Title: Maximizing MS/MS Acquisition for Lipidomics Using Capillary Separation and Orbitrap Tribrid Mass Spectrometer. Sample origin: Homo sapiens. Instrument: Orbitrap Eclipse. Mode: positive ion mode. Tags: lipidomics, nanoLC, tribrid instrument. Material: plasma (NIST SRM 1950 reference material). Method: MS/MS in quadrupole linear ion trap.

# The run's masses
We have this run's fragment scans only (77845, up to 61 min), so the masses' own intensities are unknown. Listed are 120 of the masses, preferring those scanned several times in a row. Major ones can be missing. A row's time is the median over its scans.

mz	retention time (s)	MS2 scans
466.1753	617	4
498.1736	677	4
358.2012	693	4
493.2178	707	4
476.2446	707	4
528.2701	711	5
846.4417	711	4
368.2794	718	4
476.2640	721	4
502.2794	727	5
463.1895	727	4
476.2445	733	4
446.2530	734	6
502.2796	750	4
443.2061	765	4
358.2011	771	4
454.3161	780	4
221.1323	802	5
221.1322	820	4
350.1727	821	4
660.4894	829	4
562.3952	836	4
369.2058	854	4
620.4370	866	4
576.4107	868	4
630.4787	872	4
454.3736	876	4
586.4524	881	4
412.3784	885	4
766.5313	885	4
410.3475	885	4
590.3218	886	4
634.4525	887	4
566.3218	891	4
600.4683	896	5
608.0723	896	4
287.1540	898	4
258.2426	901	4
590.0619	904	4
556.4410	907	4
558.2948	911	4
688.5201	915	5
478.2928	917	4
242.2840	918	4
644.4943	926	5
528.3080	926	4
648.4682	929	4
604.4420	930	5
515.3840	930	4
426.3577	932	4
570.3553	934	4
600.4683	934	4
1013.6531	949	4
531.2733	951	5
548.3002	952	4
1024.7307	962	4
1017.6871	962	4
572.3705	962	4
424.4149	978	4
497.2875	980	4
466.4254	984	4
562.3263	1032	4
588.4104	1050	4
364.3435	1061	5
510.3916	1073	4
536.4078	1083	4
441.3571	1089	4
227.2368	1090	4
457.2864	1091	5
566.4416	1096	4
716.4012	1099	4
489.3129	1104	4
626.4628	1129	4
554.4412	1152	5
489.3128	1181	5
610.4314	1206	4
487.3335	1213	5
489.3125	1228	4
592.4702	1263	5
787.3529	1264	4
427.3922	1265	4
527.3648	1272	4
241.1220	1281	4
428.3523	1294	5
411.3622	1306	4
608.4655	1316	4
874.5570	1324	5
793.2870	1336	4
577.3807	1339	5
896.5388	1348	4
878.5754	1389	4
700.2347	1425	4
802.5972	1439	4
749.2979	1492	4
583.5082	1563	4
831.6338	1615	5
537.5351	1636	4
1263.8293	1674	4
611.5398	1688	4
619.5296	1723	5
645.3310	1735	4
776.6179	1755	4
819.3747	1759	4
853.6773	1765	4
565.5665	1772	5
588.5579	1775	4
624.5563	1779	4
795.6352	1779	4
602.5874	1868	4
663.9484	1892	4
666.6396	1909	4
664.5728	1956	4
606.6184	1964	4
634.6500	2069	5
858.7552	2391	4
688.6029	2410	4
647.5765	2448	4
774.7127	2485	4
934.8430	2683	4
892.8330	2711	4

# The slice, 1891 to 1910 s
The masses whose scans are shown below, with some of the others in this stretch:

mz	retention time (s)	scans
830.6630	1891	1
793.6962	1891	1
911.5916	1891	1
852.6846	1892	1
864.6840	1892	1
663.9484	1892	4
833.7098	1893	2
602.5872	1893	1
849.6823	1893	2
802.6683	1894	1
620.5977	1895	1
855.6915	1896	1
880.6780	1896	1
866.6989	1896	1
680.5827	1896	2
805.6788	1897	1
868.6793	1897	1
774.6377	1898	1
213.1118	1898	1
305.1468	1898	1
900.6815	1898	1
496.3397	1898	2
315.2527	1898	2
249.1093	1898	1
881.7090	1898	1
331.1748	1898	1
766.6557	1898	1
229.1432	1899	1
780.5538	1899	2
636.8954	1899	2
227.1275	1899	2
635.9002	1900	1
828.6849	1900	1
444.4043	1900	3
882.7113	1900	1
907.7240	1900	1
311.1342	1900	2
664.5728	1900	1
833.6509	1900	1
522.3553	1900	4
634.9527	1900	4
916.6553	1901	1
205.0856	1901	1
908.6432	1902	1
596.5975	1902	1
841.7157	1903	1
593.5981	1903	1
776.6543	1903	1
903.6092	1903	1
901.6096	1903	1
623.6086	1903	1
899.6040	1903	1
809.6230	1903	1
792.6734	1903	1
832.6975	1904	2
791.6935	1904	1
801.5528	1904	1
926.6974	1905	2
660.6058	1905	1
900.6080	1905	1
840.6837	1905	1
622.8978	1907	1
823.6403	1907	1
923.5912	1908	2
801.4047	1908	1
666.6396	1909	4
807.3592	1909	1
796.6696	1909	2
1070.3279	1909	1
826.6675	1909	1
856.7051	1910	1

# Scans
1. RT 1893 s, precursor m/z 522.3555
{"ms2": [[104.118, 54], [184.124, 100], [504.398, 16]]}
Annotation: Ion formula probably C26H53NO7P+.

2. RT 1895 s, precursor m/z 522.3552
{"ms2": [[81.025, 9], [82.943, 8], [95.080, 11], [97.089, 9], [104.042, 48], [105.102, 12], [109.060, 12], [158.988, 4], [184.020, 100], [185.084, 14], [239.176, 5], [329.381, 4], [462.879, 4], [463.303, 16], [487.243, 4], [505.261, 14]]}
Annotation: Ion formula C26H53NO7P+; adduct and structure open. This scan alone may not settle the call. Some main peaks are unassigned, so the spectrum may be mixed.

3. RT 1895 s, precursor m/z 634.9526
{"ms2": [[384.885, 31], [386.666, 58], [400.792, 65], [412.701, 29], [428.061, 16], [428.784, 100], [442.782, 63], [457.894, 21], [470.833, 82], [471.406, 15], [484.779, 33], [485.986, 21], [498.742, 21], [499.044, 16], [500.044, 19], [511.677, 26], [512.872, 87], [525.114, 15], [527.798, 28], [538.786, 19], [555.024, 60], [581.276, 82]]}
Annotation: Likely inorganic or metal-containing ion.

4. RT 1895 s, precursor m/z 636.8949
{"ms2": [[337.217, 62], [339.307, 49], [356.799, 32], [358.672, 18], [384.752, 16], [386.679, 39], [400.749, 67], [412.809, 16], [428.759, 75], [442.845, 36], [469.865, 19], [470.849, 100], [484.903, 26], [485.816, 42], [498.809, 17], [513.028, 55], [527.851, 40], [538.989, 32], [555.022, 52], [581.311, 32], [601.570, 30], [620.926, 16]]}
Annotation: Likely inorganic or metal-containing ion.

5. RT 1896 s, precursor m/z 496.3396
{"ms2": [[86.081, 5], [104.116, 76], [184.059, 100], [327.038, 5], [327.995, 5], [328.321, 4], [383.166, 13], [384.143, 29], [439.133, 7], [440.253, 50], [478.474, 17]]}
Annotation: Ion formula probably C24H51NO7P+. Some main peaks are unassigned, so the spectrum may be mixed.

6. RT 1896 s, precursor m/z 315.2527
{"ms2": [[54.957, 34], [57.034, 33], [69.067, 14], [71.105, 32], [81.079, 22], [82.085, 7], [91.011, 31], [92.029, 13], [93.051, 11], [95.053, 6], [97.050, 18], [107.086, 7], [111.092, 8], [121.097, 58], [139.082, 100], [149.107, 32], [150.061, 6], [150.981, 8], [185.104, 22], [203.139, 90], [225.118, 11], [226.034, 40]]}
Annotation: Ion formula C18H35O4+; adduct and structure open. This scan alone may not settle the call. Some main peaks are unassigned, so the spectrum may be mixed.

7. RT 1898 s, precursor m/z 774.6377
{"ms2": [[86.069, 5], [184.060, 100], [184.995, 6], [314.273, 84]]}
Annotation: A weak lead: PC O-36:1, C44H88NO7P, [M+H]+.
Fragment ions:
- m/z 184.060 C8H10NO4+

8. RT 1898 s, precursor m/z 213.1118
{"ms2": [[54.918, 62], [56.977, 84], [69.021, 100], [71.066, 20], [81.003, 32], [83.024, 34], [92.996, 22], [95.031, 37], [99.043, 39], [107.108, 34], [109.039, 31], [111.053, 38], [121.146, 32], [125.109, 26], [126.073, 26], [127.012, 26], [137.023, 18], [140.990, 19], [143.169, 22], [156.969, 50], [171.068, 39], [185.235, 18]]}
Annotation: No formula scored well. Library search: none.

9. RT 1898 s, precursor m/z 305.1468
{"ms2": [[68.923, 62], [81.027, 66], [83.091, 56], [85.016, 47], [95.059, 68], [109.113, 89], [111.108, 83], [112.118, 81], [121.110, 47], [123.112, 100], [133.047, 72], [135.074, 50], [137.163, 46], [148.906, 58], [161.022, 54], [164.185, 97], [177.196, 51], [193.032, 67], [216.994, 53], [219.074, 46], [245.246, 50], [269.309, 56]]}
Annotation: Ion formula probably C14H22N2NaO4+. Another ion of the same compound would help confirm this. Some main peaks are unassigned, so the spectrum may be mixed.

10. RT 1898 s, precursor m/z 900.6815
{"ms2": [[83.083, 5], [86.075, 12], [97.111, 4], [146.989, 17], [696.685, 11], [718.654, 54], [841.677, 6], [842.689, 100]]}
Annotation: Likely formula C52H96NO7P ([M+Na]+, ion C52H96NNaO7P+). Likely class: Glycerophospholipids. This scan alone may not settle the call.
Fragment ions:
- m/z 696.685 C44H90NO4+
- m/z 841.677 C51H95NaO5P+ (loss of CHNO2)
- m/z 842.689 C51H96NaO5P+•

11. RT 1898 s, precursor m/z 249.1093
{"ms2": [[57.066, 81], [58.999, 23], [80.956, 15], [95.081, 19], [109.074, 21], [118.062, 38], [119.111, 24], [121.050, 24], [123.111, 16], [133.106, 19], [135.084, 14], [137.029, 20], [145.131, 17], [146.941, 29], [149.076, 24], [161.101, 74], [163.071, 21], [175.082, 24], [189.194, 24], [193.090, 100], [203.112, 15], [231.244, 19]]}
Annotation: Ion formula C12H18NaO4+; adduct and structure open. Another ion of the same compound would help confirm this. Some main peaks are unassigned, so the spectrum may be mixed.

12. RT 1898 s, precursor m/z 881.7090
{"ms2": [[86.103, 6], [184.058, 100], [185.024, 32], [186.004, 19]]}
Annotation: A weak lead: SM 44:1;O3, C49H99N2O7P, [M+Na]+. Another ion of the same compound would help confirm this.
Fragment ions:
- m/z 184.058 C6H11NNaO4+

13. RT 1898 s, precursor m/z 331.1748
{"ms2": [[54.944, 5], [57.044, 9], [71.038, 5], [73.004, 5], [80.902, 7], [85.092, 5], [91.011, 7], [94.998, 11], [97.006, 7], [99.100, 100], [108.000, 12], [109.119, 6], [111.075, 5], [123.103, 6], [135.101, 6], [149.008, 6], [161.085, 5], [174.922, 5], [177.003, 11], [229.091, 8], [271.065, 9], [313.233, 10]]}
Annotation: No formula scored well. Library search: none.

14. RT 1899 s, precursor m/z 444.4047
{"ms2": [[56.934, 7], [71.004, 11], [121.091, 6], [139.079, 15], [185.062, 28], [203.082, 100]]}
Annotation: Ion formula probably C26H54NO4+. This scan alone may not settle the call. Some main peaks are unassigned, so the spectrum may be mixed.

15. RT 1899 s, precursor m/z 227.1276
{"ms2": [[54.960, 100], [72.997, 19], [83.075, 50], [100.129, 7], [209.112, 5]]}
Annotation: Ion formula C12H19O4+; adduct and structure open. This scan alone may not settle the call. Some main peaks are unassigned, so the spectrum may be mixed.

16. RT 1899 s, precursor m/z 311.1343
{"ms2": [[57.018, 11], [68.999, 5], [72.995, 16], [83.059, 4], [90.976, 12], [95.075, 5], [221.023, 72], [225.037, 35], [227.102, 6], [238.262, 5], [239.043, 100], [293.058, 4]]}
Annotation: Likely siloxane background ion. This scan alone may not settle the call.

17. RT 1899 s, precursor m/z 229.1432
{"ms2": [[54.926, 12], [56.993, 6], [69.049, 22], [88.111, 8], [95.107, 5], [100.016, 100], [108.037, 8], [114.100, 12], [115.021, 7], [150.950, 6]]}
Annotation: Ion formula probably C12H21O4+.

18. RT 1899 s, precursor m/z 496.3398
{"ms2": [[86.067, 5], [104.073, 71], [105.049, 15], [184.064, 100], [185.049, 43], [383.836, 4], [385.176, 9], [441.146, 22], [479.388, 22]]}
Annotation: Ion formula probably C24H51NO7P+. Some main peaks are unassigned, so the spectrum may be mixed.

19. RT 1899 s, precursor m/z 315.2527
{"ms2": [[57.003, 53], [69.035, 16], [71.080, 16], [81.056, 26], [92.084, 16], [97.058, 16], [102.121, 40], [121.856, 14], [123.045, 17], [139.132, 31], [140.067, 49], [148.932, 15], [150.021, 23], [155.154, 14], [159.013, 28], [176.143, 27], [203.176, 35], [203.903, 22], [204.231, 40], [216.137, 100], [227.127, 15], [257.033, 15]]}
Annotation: Ion formula probably C18H35O4+. This scan alone may not settle the call. Some main peaks are unassigned, so the spectrum may be mixed.

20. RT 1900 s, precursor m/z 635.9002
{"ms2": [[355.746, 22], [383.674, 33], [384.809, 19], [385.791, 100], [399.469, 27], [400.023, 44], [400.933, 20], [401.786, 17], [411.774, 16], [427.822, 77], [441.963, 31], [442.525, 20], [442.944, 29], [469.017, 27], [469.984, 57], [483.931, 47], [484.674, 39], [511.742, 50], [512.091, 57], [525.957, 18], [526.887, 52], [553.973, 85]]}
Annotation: Likely inorganic or metal-containing ion.

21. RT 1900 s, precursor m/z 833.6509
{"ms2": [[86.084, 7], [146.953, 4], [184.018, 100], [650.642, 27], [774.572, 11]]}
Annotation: A weak lead: SM 42:3;O2, C47H91N2O6P, [M+Na]+.
Fragment ions:
- m/z 650.642 C42H84NO3+
- m/z 774.572 C44H82NNaO6P+ (loss of C3H9N)

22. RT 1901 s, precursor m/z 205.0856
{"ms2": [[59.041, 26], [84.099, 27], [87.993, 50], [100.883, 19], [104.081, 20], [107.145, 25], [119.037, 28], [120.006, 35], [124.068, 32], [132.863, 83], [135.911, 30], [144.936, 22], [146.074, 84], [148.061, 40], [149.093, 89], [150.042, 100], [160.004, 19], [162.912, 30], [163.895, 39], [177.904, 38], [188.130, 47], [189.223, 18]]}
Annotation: No formula scored well. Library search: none.

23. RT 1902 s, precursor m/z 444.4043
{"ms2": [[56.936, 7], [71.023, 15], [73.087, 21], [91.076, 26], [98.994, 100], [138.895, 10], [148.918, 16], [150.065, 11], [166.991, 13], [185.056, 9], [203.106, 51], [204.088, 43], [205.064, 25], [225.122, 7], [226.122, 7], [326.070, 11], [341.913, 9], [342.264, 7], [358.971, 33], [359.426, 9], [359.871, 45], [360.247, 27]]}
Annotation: Ion formula probably C26H54NO4+. Some main peaks are unassigned, so the spectrum may be mixed.

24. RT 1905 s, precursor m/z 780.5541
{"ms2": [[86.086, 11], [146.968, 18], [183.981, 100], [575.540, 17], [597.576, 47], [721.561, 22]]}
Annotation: Ion formula probably C44H79NO8P+.

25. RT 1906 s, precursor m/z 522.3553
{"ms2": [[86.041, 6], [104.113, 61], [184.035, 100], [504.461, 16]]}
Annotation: Ion formula C26H53NO7P+; adduct and structure open. This scan alone may not settle the call.

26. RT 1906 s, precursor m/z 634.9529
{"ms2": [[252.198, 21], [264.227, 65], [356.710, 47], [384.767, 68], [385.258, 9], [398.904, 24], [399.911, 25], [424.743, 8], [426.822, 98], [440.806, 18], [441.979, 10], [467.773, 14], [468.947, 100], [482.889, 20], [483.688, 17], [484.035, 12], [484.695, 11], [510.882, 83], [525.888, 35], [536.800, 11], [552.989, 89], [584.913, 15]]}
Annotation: Likely inorganic or metal-containing ion.

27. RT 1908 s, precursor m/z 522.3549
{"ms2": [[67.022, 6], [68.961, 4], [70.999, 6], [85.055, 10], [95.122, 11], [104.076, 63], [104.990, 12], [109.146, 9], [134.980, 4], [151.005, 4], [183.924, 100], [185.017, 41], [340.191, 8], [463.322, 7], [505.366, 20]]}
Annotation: Ion formula C26H53NO7P+; adduct and structure open. This scan alone may not settle the call. Some main peaks are unassigned, so the spectrum may be mixed.

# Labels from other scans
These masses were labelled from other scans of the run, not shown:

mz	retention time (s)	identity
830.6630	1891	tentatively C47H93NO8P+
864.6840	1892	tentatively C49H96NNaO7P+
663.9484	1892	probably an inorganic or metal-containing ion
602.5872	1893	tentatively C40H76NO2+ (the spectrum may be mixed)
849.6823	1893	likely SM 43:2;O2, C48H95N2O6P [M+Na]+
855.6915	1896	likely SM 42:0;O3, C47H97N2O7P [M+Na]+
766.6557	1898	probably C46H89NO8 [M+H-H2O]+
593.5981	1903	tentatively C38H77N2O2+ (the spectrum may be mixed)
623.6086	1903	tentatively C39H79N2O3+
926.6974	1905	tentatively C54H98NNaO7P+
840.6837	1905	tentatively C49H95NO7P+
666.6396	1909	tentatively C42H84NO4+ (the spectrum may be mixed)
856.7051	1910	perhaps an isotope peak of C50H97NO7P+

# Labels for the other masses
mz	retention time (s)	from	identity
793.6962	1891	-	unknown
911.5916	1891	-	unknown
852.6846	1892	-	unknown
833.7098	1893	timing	probably [M+H]+ of the molecule that gives 855.6915 (likely SM 42:0;O3)
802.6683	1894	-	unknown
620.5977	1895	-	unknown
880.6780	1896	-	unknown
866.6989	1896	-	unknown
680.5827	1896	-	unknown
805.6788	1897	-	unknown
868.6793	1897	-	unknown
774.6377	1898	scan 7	tentatively PC O-36:1, C44H88NO7P [M+H]+
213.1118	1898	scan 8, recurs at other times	unknown (perhaps background, or a peak's tail)
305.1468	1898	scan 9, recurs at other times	tentatively C14H22N2NaO4+ (the spectrum may be mixed) (perhaps background, or a peak's tail)
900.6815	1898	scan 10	probably C52H96NO7P [M+Na]+
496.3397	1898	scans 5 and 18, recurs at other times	tentatively C24H51NO7P+ (the spectrum may be mixed) (perhaps background, or a peak's tail)
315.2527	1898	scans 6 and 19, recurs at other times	probably C18H35O4+ (the spectrum may be mixed) (perhaps background, or a peak's tail)
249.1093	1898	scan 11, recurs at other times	probably C12H18NaO4+ (the spectrum may be mixed) (perhaps background, or a peak's tail)
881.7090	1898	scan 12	tentatively SM 44:1;O3, C49H99N2O7P [M+Na]+
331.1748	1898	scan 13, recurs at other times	unknown (perhaps background, or a peak's tail)
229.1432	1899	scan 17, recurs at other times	tentatively C12H21O4+ (perhaps background, or a peak's tail)
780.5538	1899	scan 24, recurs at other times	tentatively C44H79NO8P+ (perhaps background, or a peak's tail)
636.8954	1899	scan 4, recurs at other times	probably an inorganic or metal-containing ion (perhaps background, or a peak's tail)
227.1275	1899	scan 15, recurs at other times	probably C12H19O4+ (the spectrum may be mixed) (perhaps background, or a peak's tail)
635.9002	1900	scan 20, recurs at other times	probably an inorganic or metal-containing ion (perhaps background, or a peak's tail)
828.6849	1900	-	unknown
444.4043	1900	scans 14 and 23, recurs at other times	tentatively C26H54NO4+ (the spectrum may be mixed) (perhaps background, or a peak's tail)
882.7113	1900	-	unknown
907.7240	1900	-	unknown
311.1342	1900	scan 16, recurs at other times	probably a siloxane background ion (perhaps background, or a peak's tail)
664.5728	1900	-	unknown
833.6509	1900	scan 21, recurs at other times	tentatively SM 42:3;O2, C47H91N2O6P [M+Na]+ (perhaps background, or a peak's tail)
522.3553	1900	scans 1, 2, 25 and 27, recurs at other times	tentatively C26H53NO7P+ (perhaps background, or a peak's tail)
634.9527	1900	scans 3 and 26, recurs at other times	probably an inorganic or metal-containing ion (perhaps background, or a peak's tail)
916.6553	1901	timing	probably [M+K]+ of the molecule that gives 900.6815 (C52H96NO7P)
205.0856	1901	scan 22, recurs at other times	unknown (perhaps background, or a peak's tail)
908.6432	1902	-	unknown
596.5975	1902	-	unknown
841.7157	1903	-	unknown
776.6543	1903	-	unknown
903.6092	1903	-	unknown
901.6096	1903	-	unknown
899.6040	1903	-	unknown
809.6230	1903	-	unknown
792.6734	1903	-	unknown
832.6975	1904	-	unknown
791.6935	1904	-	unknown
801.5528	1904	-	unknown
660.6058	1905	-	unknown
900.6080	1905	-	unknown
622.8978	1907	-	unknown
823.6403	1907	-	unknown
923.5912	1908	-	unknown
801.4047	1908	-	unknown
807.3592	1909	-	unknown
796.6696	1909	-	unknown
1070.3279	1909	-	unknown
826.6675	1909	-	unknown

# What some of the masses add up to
- At 1896 s, 2 masses probably come from one molecule, likely SM 42:0;O3 (C47H97N2O7P): 855.6915 [M+Na]+ and 833.7098 [M+H]+.
- At 1898 s, 2 masses probably come from one molecule, C52H96NO7P: 900.6815 [M+Na]+ and 916.6553 [M+K]+.